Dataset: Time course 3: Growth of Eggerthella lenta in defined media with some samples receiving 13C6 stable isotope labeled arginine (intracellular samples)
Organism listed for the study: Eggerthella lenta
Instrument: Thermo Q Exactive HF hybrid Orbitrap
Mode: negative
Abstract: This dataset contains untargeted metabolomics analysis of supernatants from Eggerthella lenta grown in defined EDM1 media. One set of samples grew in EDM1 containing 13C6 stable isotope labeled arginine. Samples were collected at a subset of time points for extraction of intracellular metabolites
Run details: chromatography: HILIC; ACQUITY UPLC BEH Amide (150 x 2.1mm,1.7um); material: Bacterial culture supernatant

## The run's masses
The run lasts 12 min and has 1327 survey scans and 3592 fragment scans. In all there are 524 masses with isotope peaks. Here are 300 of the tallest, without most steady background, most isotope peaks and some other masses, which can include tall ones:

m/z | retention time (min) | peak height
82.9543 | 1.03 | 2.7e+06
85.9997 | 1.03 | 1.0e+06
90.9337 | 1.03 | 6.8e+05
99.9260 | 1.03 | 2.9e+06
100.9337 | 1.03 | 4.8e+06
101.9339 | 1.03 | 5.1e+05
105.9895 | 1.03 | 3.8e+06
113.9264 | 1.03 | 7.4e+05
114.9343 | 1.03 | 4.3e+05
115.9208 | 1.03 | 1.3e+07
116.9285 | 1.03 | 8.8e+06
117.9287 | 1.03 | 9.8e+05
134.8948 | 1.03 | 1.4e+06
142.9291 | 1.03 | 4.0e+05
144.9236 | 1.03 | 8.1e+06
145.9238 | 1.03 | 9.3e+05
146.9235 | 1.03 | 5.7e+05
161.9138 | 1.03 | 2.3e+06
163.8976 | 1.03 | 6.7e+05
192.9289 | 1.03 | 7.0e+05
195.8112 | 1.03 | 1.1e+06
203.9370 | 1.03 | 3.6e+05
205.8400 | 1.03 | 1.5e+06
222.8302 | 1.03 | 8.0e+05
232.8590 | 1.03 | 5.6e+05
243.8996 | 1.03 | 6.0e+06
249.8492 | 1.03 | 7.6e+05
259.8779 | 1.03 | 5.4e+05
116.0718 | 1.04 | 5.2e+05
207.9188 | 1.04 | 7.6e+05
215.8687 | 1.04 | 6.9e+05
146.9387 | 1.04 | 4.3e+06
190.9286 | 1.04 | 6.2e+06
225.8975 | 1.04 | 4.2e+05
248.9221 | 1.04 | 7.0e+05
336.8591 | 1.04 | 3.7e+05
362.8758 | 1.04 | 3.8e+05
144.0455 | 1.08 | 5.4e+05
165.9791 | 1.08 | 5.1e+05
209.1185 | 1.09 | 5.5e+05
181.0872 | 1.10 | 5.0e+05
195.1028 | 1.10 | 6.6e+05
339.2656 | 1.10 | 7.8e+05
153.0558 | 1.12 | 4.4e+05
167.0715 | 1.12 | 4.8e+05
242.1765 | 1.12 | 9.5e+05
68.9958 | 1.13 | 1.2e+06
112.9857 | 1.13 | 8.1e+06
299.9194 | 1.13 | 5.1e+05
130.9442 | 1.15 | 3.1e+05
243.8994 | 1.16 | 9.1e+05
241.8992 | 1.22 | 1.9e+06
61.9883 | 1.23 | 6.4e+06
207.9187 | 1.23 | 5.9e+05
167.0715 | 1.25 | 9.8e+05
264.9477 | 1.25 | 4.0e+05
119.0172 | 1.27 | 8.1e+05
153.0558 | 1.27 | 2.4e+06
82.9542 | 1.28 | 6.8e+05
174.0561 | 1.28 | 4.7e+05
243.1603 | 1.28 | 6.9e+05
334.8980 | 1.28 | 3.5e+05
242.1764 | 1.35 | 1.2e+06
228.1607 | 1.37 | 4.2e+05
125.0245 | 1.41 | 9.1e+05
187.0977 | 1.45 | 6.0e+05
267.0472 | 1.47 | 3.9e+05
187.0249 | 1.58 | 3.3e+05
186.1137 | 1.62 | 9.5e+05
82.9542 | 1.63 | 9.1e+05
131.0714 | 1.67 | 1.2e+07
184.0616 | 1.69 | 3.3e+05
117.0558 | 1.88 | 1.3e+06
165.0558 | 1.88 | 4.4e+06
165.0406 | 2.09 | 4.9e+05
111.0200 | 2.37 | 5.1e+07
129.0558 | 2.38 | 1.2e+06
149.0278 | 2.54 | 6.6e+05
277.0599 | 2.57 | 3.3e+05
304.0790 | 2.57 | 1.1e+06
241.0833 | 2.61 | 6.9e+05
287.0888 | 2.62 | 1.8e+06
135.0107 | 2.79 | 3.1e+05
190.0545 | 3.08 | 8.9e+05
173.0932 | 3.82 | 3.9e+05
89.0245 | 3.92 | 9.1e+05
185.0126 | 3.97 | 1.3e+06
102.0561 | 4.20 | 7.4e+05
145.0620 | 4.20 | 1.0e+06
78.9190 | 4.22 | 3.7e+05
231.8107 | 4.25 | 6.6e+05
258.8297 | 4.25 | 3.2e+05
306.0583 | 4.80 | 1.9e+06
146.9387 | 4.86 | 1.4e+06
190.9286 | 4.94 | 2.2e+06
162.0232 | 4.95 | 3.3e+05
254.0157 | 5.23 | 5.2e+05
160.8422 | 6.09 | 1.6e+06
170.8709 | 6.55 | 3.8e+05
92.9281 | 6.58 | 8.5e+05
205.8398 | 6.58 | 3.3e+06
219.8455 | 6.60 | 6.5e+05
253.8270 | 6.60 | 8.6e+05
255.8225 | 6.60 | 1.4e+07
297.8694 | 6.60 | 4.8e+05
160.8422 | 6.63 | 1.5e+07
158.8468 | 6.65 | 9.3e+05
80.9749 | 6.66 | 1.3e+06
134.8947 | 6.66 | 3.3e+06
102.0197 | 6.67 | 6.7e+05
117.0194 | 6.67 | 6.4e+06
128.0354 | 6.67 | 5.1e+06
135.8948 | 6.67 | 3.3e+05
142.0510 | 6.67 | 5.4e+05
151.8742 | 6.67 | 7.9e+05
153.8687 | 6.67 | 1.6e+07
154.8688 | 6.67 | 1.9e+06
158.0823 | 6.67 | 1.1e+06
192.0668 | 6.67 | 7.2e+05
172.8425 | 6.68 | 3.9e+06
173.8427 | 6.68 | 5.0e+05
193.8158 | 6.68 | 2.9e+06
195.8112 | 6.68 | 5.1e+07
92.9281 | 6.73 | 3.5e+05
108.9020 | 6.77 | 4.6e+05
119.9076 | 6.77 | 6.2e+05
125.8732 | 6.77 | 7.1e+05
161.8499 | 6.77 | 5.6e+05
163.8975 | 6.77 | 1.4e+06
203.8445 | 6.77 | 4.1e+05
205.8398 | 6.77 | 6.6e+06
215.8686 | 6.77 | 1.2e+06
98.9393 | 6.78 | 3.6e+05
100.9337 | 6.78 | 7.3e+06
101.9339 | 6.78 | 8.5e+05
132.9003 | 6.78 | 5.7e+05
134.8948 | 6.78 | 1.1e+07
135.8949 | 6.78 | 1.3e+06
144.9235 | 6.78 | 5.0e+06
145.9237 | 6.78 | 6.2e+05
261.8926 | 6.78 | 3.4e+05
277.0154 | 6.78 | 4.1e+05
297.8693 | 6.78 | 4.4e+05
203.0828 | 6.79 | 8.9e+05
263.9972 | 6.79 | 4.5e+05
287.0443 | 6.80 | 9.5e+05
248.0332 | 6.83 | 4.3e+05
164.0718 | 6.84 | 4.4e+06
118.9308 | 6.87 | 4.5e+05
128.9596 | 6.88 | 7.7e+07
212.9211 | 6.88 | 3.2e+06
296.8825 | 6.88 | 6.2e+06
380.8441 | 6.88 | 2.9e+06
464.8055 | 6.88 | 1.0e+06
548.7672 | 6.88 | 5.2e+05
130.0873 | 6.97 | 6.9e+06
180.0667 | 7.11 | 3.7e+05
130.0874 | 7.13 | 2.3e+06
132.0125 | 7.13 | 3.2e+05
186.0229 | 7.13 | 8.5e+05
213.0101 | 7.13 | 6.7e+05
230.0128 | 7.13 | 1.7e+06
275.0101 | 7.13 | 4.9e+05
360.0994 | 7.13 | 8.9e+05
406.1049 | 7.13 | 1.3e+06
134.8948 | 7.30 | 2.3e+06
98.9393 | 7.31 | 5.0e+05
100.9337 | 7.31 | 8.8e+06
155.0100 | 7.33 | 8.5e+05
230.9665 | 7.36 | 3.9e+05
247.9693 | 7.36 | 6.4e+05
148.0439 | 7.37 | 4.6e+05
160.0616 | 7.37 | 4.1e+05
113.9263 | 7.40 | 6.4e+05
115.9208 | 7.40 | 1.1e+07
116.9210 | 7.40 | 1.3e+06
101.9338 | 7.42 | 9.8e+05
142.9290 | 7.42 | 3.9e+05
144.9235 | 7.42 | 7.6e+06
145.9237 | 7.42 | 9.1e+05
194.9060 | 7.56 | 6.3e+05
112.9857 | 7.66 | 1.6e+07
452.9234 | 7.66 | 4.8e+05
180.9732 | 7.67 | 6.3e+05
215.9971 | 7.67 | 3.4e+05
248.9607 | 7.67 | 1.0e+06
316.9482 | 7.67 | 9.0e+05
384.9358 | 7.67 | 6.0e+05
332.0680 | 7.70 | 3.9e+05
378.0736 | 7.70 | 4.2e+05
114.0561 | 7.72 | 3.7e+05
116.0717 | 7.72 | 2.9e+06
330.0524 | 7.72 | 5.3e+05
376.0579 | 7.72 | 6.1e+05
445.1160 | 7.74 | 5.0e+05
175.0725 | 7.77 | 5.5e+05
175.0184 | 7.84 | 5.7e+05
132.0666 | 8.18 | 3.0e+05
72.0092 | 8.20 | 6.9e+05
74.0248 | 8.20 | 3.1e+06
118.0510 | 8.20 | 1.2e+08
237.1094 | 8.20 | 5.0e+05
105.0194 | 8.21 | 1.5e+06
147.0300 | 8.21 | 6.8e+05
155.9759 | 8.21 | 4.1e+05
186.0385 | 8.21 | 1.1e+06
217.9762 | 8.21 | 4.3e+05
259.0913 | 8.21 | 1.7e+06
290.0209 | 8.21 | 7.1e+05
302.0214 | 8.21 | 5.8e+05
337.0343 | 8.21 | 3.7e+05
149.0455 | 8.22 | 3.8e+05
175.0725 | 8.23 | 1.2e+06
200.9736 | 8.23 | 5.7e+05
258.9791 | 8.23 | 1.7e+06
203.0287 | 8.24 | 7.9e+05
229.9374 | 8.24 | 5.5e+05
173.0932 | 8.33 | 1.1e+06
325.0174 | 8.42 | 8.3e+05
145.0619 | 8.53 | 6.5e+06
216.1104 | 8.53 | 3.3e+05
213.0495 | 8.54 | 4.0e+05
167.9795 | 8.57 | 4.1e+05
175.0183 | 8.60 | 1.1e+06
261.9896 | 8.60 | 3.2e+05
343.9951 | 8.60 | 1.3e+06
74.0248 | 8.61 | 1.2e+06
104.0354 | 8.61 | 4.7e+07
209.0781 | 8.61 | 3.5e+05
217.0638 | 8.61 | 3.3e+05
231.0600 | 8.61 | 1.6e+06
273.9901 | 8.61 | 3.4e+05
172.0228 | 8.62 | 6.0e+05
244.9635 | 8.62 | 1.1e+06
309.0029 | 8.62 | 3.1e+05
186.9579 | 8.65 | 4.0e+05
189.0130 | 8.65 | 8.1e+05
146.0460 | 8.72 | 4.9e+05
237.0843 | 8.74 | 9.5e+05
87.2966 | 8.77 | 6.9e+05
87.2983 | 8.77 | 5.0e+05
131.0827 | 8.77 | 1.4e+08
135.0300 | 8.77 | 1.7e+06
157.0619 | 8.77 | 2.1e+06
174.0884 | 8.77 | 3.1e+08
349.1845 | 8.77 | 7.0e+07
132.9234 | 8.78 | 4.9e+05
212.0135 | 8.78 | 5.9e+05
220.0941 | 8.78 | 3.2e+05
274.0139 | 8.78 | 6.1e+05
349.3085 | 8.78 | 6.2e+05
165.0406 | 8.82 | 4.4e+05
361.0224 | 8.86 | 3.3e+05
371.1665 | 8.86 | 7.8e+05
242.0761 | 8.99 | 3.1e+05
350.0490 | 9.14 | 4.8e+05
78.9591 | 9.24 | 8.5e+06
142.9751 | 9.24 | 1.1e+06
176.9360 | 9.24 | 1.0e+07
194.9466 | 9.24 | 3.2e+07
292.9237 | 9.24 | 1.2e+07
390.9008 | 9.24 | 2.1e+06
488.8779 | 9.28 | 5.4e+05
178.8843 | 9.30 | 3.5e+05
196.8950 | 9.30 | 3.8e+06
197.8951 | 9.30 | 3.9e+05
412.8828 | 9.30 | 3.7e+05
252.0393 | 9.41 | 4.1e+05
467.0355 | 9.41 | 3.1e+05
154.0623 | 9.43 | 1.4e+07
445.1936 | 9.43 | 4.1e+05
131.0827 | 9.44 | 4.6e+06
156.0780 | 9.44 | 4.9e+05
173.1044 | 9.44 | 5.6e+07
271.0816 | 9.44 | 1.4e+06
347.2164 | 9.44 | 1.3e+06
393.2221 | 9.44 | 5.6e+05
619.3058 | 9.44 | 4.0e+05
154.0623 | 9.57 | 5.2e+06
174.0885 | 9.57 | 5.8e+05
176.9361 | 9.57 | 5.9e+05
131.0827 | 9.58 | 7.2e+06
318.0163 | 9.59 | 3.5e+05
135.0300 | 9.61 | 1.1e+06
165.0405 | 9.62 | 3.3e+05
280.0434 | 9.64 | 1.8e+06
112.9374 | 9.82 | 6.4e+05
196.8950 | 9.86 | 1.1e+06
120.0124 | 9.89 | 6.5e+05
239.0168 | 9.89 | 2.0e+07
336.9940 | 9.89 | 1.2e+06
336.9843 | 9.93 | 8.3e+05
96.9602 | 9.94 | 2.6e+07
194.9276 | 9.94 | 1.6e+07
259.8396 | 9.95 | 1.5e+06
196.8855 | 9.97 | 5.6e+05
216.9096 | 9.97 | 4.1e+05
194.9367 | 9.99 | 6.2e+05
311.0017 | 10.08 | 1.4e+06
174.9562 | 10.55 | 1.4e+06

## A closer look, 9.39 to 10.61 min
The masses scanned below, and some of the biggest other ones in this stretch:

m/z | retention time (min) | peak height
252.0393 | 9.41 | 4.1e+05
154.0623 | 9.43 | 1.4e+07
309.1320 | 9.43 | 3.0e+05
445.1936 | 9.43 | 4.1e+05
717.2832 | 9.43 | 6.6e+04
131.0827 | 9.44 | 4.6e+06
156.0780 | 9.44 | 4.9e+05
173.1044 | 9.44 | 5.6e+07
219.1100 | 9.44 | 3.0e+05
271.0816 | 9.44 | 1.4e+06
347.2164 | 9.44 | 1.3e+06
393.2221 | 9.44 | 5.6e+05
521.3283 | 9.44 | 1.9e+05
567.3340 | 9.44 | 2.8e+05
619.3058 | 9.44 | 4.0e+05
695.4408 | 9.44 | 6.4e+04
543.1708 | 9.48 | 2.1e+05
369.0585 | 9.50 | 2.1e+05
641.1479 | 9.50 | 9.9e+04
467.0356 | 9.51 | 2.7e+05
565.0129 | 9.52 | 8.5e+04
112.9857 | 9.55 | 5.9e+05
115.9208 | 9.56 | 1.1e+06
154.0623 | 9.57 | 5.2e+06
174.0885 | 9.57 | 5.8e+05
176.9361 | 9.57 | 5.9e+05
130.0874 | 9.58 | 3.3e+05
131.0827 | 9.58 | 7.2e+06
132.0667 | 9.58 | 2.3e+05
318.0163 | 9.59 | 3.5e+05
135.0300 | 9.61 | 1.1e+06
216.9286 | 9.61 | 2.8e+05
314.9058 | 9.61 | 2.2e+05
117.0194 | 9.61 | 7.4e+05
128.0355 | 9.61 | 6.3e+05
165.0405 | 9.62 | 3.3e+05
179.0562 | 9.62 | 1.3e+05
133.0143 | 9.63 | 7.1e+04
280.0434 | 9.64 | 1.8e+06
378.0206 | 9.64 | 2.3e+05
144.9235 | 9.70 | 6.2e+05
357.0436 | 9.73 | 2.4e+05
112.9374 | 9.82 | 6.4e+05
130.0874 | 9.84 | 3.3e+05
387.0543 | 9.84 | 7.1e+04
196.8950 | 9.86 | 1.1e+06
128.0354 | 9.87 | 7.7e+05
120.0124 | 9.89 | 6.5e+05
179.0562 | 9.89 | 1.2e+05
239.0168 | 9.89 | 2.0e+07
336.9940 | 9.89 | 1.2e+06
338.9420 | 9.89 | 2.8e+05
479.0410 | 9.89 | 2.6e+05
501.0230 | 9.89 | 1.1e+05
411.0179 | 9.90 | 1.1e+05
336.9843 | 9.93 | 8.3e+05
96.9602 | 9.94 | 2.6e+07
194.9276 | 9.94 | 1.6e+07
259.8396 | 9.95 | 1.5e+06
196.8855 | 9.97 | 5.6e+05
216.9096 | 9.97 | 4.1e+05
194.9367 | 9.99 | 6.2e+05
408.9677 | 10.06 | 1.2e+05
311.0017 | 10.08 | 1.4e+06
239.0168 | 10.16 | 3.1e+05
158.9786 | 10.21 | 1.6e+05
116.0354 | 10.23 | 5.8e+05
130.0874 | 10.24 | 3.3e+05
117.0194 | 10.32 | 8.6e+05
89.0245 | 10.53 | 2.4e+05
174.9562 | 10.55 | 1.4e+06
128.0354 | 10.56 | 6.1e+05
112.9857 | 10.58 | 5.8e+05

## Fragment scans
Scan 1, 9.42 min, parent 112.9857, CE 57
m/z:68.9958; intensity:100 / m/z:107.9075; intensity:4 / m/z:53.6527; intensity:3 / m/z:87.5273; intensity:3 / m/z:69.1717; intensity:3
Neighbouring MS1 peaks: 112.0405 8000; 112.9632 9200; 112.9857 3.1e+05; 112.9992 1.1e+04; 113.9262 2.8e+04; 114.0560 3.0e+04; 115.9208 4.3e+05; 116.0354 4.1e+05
Tentatively Trifluoroacetic acid, O=C(O)C(F)(F)F (C2HF3O2, [M-H]-). A better scan would help confirm this.
Candidates for C2HF3O2 [M-H]-, with the chance of each: Trifluoroacetic acid, O=C(O)C(F)(F)F (63%); 2,2-difluoro-2-hydroxyacetyl fluoride, O=C(F)C(O)(F)F (4%); not listed (33%)
Peaks: 68.9958 CF3-

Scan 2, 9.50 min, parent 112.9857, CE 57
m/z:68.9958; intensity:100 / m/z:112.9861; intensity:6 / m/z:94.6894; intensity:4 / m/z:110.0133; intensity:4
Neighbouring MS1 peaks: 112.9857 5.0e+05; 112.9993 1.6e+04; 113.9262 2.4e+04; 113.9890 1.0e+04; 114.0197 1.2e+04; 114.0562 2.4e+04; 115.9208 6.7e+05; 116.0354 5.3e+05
[M-H]- of C2HF3O2, probably Trifluoroacetic acid, O=C(O)C(F)(F)F. Likely class: Carboxylic acids and derivatives. A better scan would help confirm this.
Candidates for C2HF3O2 [M-H]-, with the chance of each: Trifluoroacetic acid, O=C(O)C(F)(F)F (72%); not listed (28%)
Peaks: 68.9958 CF3-; 112.9861 precursor

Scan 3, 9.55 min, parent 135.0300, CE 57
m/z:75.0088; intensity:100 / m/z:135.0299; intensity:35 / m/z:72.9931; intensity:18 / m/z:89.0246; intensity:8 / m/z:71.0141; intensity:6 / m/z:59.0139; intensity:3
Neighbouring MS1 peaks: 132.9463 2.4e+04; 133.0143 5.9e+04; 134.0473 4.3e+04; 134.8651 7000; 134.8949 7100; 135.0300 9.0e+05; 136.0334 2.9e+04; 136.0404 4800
Putatively Threonic acid (C4H8O5, [M-H]-): O=C(O)C(O)C(O)CO. Compound class: Organic oxygen compounds > Organooxygen compounds.
Peaks: 59.0139 C2H3O2- acetate or sugar cross-ring ion; 71.0141 C3H3O2-; 72.9931 C2HO3-; 75.0088 C2H3O3-; 89.0246 C3H5O3-; 135.0299 precursor

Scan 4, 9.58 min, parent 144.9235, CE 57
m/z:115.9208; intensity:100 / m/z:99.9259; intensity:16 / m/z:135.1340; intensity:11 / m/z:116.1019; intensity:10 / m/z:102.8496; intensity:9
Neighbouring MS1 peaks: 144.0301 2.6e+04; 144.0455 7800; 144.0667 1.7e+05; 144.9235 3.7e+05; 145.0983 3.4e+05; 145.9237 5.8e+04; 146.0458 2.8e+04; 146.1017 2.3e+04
Likely inorganic or metal-containing ion. The spectrum may be mixed.

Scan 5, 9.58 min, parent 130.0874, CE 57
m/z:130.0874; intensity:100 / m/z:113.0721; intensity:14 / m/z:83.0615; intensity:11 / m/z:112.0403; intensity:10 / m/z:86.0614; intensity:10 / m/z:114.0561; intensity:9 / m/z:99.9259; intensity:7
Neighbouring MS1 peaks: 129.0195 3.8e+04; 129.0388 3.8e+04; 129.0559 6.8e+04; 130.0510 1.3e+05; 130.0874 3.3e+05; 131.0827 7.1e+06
The ion is C6H12NO2-.

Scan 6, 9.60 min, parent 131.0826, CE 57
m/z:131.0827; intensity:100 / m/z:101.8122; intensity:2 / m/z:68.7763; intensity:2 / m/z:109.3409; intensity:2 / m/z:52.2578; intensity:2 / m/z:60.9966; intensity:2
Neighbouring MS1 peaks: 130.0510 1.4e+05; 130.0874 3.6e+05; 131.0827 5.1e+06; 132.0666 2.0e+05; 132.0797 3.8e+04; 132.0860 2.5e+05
The ion is C5H11N2O2-. May be an in-source fragment.

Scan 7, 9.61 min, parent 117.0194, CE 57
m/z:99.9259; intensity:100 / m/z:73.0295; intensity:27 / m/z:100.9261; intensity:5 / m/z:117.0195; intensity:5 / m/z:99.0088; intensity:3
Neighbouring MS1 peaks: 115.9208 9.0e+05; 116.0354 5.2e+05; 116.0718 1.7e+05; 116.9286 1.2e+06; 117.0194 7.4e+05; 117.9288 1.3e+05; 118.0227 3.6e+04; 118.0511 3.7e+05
[M-H]- of C4H6O4, probably Succinic acid, O=C(O)CCC(=O)O. The spectrum may be mixed.

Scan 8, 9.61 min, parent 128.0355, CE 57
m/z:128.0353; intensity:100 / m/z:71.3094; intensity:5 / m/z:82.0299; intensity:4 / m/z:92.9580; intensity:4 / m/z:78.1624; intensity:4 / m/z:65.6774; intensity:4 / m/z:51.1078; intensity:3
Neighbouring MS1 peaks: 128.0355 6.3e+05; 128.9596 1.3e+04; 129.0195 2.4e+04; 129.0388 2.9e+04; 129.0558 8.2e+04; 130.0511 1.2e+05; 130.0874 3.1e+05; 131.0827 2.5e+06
The ion is C5H6NO3-. A better scan would help confirm this.

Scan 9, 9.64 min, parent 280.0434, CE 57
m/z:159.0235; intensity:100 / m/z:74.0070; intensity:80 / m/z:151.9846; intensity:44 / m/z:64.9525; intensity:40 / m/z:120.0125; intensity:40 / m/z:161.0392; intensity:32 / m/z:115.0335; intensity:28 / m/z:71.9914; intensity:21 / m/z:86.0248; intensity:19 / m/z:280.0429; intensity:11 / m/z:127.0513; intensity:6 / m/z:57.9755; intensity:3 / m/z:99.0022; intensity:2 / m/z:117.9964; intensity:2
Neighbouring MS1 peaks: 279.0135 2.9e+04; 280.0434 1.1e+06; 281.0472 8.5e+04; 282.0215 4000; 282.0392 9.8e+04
The ion is C8H14N3O4S2-. Likely class: Carboxylic acids and derivatives.
Peaks: 64.9525 HS2-; 71.9914 C2H2NS-; 74.0070 C2H4NS-; 86.0248 C3H4NO2-; 115.0335 C4H7N2S-; 120.0125 C3H6NO2S-; 127.0513 C5H7N2O2-; 151.9846 C3H6NO2S2-; 159.0235 C5H7N2O2S-; 161.0392 C5H9N2O2S-; 280.0429 precursor

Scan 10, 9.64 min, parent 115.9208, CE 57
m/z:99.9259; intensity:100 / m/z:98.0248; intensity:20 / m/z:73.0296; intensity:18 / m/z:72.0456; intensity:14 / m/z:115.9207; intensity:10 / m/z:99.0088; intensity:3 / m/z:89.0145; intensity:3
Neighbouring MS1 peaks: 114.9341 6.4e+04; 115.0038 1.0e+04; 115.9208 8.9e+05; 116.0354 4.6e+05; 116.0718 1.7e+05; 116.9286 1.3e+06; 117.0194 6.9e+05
Unknown.

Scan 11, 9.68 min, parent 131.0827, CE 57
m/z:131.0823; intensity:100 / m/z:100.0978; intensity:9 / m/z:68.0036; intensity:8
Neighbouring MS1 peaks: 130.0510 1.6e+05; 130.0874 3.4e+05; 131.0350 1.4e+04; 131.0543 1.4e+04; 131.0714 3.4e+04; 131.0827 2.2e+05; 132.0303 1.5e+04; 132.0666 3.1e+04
The ion is C5H11N2O2-. A better scan would help confirm this.

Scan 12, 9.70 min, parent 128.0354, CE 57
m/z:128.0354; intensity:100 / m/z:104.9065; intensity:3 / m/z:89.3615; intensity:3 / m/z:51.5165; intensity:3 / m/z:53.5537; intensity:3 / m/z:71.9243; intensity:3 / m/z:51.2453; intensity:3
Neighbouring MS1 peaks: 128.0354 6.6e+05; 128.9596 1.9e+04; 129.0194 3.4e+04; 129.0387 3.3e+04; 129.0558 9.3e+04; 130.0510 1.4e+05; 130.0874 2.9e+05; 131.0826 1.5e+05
The ion is C5H6NO3-. A better scan would help confirm this.

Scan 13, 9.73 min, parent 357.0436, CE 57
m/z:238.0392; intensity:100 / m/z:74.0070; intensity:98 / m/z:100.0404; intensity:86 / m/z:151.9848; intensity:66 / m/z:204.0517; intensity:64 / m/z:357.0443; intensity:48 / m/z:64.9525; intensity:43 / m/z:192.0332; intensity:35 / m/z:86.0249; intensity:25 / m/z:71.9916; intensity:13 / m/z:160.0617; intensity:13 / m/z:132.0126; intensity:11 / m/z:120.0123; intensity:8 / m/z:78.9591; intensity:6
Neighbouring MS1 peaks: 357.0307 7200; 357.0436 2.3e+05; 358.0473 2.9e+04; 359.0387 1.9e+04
The ion is C10H17N2O8S2-. Likely class: Carboxylic acids and derivatives.
Peaks: 64.9525 HS2-; 71.9916 C2H2NS-; 74.0070 C2H4NS-; 86.0249 C3H4NO2-; 100.0404 C4H6NO2-; 120.0123 C3H6NO2S-; 132.0126 C4H6NO2S-; 160.0617 C6H10NO4-; 192.0332 C6H10NO4S-; 238.0392 C7H12NO6S-; 357.0443 precursor

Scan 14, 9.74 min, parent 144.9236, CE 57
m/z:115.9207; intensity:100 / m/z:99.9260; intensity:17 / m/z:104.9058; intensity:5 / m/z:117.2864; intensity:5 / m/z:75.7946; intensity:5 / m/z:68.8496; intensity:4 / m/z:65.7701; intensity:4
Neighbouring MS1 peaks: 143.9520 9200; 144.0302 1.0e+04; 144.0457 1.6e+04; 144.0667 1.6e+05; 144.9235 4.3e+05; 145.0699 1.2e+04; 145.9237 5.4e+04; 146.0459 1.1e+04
Likely inorganic or metal-containing ion. A better scan would help confirm this.

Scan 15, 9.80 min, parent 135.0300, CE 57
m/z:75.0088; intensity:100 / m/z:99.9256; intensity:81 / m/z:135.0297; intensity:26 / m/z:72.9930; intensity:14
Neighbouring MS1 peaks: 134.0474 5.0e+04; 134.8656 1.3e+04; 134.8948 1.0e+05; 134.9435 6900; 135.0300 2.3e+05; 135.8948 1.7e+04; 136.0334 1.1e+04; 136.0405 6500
The ion is C4H7O5-.
Peaks: 72.9930 C2HO3-; 75.0088 C2H3O3-; 135.0297 precursor

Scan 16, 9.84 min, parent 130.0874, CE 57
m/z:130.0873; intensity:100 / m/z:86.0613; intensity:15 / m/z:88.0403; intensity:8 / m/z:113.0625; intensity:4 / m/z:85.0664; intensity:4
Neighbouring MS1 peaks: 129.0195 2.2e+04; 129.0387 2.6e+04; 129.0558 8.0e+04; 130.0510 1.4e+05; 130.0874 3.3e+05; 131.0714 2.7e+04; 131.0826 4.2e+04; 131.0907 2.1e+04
The ion is C6H12NO2-. Likely class: Carboxylic acids and derivatives.
Peaks: 85.0664 C5H9O-; 86.0613 C4H8NO-; 88.0403 C3H6NO2-; 130.0873 precursor

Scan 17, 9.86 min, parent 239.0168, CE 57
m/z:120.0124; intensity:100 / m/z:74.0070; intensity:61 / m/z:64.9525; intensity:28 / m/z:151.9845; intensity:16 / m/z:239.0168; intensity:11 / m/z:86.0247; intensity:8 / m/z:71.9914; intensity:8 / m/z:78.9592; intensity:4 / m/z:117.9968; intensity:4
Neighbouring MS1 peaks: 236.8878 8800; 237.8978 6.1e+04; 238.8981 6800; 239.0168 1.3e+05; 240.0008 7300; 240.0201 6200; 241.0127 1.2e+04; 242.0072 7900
Cystine, C6H12N2O4S2, [M-H]-, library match (level 2). SMILES NC(CSSCC(N)C(=O)O)C(=O)O A positional isomer or stereoisomer could give the same spectrum. Belongs to Organic acids and derivatives > Carboxylic acids and derivatives.
Peaks: 64.9525 HS2-; 71.9914 C2H2NS-; 74.0070 C2H4NS-; 86.0247 C3H4NO2-; 117.9968 C3H4NO2S-; 120.0124 C3H6NO2S-; 151.9845 C3H6NO2S2-; 239.0168 precursor

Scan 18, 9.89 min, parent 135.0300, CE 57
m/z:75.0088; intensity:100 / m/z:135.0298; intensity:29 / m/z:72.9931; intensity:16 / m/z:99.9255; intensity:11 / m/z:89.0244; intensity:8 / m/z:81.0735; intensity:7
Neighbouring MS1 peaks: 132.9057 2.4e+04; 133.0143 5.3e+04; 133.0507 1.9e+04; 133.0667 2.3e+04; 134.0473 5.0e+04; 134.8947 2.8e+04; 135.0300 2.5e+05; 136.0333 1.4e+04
The ion is C4H7O5-. Likely class: Organooxygen compounds.
Peaks: 72.9931 C2HO3-; 75.0088 C2H3O3-; 89.0244 C3H5O3-; 135.0298 precursor

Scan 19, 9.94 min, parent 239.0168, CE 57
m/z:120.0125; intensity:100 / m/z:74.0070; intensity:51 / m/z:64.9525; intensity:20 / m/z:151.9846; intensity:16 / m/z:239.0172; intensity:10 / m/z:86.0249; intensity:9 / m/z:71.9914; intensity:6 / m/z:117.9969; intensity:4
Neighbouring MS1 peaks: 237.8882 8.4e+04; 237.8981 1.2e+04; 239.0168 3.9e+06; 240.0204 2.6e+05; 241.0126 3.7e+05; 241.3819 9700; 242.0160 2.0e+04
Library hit: Cystine; C6H12N2O4S2; [M-H]-; NC(CSSCC(N)C(=O)O)C(=O)O.
Peaks: 64.9525 HS2-; 71.9914 C2H2NS-; 74.0070 C2H4NS-; 86.0249 C3H4NO2-; 117.9969 C3H4NO2S-; 120.0125 C3H6NO2S-; 151.9846 C3H6NO2S2-; 239.0172 precursor

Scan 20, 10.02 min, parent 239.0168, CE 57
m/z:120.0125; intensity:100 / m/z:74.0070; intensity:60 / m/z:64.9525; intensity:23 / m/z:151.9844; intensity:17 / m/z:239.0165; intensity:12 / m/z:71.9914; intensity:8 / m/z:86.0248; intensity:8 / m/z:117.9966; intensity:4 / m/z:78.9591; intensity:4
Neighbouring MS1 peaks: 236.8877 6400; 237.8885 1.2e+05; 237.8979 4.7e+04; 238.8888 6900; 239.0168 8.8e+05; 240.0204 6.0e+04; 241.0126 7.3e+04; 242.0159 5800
Cystine, C6H12N2O4S2, [M-H]-, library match (level 2). SMILES NC(CSSCC(N)C(=O)O)C(=O)O.
Peaks: 64.9525 HS2-; 71.9914 C2H2NS-; 74.0070 C2H4NS-; 86.0248 C3H4NO2-; 117.9966 C3H4NO2S-; 120.0125 C3H6NO2S-; 151.9844 C3H6NO2S2-; 239.0165 precursor

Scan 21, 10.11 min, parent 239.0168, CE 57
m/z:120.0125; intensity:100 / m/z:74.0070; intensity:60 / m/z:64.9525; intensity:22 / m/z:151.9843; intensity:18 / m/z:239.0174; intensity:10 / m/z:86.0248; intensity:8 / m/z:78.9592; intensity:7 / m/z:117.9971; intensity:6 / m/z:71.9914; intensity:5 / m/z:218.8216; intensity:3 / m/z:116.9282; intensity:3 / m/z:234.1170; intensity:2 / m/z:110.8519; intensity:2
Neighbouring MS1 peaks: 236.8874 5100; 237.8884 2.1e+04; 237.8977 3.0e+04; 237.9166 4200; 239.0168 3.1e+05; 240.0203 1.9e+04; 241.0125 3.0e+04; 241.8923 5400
[M-H]- of Cystine (C6H12N2O4S2); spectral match. C(N)(CSSCC(N)C(=O)O)C(=O)O. Class: Organic acids and derivatives > Carboxylic acids and derivatives.
Peaks: 64.9525 HS2-; 71.9914 C2H2NS-; 74.0070 C2H4NS-; 86.0248 C3H4NO2-; 117.9971 C3H4NO2S-; 120.0125 C3H6NO2S-; 151.9843 C3H6NO2S2-; 239.0174 precursor

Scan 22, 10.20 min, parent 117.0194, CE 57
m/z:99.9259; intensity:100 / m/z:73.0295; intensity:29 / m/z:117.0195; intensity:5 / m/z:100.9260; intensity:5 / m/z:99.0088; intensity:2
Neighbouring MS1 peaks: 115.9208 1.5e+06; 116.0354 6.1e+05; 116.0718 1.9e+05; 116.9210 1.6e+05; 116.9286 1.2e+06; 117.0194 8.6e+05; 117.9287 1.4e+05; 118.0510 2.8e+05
[M-H]- of C4H6O4, probably Succinic acid, O=C(O)CCC(=O)O. The spectrum may be mixed.

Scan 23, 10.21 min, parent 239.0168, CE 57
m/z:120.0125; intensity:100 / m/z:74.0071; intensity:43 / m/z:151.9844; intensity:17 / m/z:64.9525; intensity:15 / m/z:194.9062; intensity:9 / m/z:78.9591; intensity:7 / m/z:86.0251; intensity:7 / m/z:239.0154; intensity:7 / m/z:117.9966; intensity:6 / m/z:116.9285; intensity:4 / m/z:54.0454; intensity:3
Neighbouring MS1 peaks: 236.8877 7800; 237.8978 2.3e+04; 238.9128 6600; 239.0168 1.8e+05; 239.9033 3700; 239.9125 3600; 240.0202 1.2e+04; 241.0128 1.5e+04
Neutral formula C6H12N2O4S2 ([M-H]-); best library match Cystine, SMILES NC(CSSCC(N)C(=O)O)C(=O)O. Stereochemistry is not determined.
Peaks: 64.9525 HS2-; 74.0071 C2H4NS-; 86.0251 C3H4NO2-; 117.9966 C3H4NO2S-; 120.0125 C3H6NO2S-; 151.9844 C3H6NO2S2-; 239.0154 precursor

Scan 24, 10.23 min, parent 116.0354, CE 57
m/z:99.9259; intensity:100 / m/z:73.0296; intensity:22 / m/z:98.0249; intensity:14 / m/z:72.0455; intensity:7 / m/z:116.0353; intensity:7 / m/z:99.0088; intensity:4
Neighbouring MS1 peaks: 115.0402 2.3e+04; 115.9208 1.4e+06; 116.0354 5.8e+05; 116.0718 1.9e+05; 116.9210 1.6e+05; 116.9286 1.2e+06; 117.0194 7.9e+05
The ion is C4H6NO3-. Much of the strong signal is not assigned to this ion. The spectrum may be mixed.

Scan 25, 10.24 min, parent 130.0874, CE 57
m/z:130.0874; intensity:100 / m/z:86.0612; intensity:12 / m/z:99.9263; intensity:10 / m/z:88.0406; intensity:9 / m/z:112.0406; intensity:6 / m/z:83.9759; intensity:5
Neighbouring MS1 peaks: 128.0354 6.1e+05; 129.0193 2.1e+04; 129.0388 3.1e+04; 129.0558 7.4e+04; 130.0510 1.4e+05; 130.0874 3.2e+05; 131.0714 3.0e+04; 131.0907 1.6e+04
The ion is C6H12NO2-. Likely class: Carboxylic acids and derivatives.
Peaks: 86.0612 C4H8NO-; 88.0406 C3H6NO2-; 130.0874 precursor

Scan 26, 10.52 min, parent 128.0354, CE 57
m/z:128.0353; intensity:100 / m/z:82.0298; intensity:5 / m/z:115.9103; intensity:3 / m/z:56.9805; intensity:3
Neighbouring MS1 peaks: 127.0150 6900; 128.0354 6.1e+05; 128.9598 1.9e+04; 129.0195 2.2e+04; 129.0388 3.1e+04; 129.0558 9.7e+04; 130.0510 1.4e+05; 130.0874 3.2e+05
The ion is C5H6NO3-.

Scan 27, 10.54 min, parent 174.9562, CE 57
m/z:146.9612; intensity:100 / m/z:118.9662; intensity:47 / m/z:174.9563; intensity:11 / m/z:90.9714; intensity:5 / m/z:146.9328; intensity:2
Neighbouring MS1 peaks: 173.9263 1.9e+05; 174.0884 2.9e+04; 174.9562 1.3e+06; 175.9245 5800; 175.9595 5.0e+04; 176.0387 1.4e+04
Probably not a sample metabolite as such: calcium adduct ion, CaC3H3O6-.

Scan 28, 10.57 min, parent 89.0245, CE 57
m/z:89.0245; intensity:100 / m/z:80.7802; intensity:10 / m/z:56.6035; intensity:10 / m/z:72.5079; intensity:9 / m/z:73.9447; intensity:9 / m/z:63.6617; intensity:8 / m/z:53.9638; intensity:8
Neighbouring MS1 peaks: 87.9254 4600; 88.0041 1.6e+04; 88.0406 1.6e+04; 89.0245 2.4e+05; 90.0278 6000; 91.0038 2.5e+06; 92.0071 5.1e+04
Best ion formula, uncertain: C3H5O3-. A better scan would help confirm this.

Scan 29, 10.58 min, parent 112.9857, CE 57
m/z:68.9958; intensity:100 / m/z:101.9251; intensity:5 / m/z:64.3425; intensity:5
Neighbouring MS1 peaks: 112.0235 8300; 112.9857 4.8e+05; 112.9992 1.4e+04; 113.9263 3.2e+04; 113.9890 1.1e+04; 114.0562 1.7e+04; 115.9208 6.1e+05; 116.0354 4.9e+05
[M-H]- of C2HF3O2, probably Trifluoroacetic acid, O=C(O)C(F)(F)F. Likely class: Carboxylic acids and derivatives. A better scan would help confirm this.
Candidates for C2HF3O2 [M-H]-, with the chance of each: Trifluoroacetic acid, O=C(O)C(F)(F)F (76%); not listed (24%)
Peaks: 68.9958 CF3-

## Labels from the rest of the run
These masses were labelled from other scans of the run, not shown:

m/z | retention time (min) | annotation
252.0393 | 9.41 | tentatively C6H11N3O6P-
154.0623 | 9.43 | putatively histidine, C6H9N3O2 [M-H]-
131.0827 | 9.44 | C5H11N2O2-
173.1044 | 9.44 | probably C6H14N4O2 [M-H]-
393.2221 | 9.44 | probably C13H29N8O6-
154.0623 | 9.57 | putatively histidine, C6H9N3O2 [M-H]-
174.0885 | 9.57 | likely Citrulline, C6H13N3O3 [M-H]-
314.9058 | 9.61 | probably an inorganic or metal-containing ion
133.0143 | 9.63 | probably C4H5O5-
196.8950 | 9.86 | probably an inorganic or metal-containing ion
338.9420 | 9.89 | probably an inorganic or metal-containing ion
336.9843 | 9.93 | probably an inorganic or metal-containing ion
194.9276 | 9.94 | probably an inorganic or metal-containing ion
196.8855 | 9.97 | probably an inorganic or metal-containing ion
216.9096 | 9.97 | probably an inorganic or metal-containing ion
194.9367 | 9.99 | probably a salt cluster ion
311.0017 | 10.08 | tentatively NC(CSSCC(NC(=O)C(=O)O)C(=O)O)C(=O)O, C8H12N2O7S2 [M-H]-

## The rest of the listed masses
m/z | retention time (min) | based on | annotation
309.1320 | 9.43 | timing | probably [2M-H]- of the molecule that gives 154.0623 (putatively histidine)
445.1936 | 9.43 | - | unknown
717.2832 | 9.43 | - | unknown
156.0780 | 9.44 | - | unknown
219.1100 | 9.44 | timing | probably [M+HCOO]- of the molecule that gives 173.1044 (C6H14N4O2)
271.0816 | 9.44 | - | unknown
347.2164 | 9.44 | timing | probably [2M-H]- of the molecule that gives 173.1044 (C6H14N4O2)
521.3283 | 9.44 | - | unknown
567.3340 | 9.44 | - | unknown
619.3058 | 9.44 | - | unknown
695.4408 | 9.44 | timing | probably [2M-H]- of the molecule that gives 393.2221 (C12H28N8O4)
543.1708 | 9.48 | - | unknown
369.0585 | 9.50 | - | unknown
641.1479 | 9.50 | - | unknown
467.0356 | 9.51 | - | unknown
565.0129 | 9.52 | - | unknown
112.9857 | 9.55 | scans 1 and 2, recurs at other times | likely Trifluoroacetic acid, C2HF3O2 [M-H]-, usually a lab contaminant (perhaps background, or a peak's tail)
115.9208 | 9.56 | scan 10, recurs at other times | unknown (perhaps background, or a peak's tail)
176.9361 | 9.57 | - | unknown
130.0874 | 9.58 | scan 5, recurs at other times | probably C6H12NO2- (perhaps background, or a peak's tail)
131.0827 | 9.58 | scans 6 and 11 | probably C5H11N2O2-
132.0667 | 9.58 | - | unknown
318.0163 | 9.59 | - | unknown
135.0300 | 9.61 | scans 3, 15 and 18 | putatively Threonic acid, C4H8O5 [M-H]-
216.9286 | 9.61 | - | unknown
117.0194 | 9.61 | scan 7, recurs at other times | likely Succinic acid, C4H6O4 [M-H]- (the spectrum may be mixed) (perhaps background, or a peak's tail)
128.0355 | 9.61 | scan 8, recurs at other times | probably C5H6NO3- (perhaps background, or a peak's tail)
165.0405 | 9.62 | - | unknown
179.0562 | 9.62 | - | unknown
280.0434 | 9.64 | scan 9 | C8H14N3O4S2-
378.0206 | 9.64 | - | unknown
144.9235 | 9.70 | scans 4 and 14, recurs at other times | probably an inorganic or metal-containing ion (perhaps background, or a peak's tail)
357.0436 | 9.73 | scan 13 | C10H17N2O8S2-
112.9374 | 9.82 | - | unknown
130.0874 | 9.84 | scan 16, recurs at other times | C6H12NO2- (perhaps background, or a peak's tail)
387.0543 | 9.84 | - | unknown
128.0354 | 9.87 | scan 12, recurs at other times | probably C5H6NO3- (perhaps background, or a peak's tail)
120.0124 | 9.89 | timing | probably an in-source fragment of the molecule that gives 239.0168 (putatively Cystine)
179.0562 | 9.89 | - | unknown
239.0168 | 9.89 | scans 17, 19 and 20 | putatively Cystine, C6H12N2O4S2 [M-H]-
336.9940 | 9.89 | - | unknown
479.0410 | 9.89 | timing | probably [2M-H]- of the molecule that gives 239.0168 (putatively Cystine)
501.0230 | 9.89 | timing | probably [2M+Na-2H]- of the molecule that gives 239.0168 (putatively Cystine)
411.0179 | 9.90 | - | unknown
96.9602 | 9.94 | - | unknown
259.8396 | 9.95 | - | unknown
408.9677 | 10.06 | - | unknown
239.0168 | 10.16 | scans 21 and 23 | putatively Cystine, C6H12N2O4S2 [M-H]-
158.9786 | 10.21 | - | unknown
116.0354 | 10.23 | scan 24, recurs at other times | probably C4H6NO3- (the spectrum may be mixed) (perhaps background, or a peak's tail)
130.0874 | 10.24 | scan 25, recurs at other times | C6H12NO2- (perhaps background, or a peak's tail)
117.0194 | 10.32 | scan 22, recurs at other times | likely Succinic acid, C4H6O4 [M-H]- (the spectrum may be mixed) (perhaps background, or a peak's tail)
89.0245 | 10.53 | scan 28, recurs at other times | tentatively C3H5O3- (perhaps background, or a peak's tail)
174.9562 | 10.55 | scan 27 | probably a calcium adduct ion
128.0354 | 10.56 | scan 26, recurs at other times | probably C5H6NO3- (perhaps background, or a peak's tail)
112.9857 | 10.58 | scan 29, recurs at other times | likely Trifluoroacetic acid, C2HF3O2 [M-H]-, usually a lab contaminant (perhaps background, or a peak's tail)

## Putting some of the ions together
- At 9.43 min, 2 masses probably come from one molecule, putatively histidine (C6H9N3O2): 154.0623 [M-H]- and 309.1320 [2M-H]-.
- At 9.44 min, 3 masses probably come from one molecule, C6H14N4O2: 173.1044 [M-H]-, 219.1100 [M+HCOO]- and 347.2164 [2M-H]-.
- At 9.44 min, 2 masses probably come from one molecule, C12H28N8O4: 393.2221 [M+HCOO]- and 695.4408 [2M-H]-.
- At 9.89 min, 4 masses probably come from one molecule, putatively Cystine (C6H12N2O4S2): 239.0168 [M-H]-, 479.0410 [2M-H]-, 501.0230 [2M+Na-2H]- and 120.0124 fragment.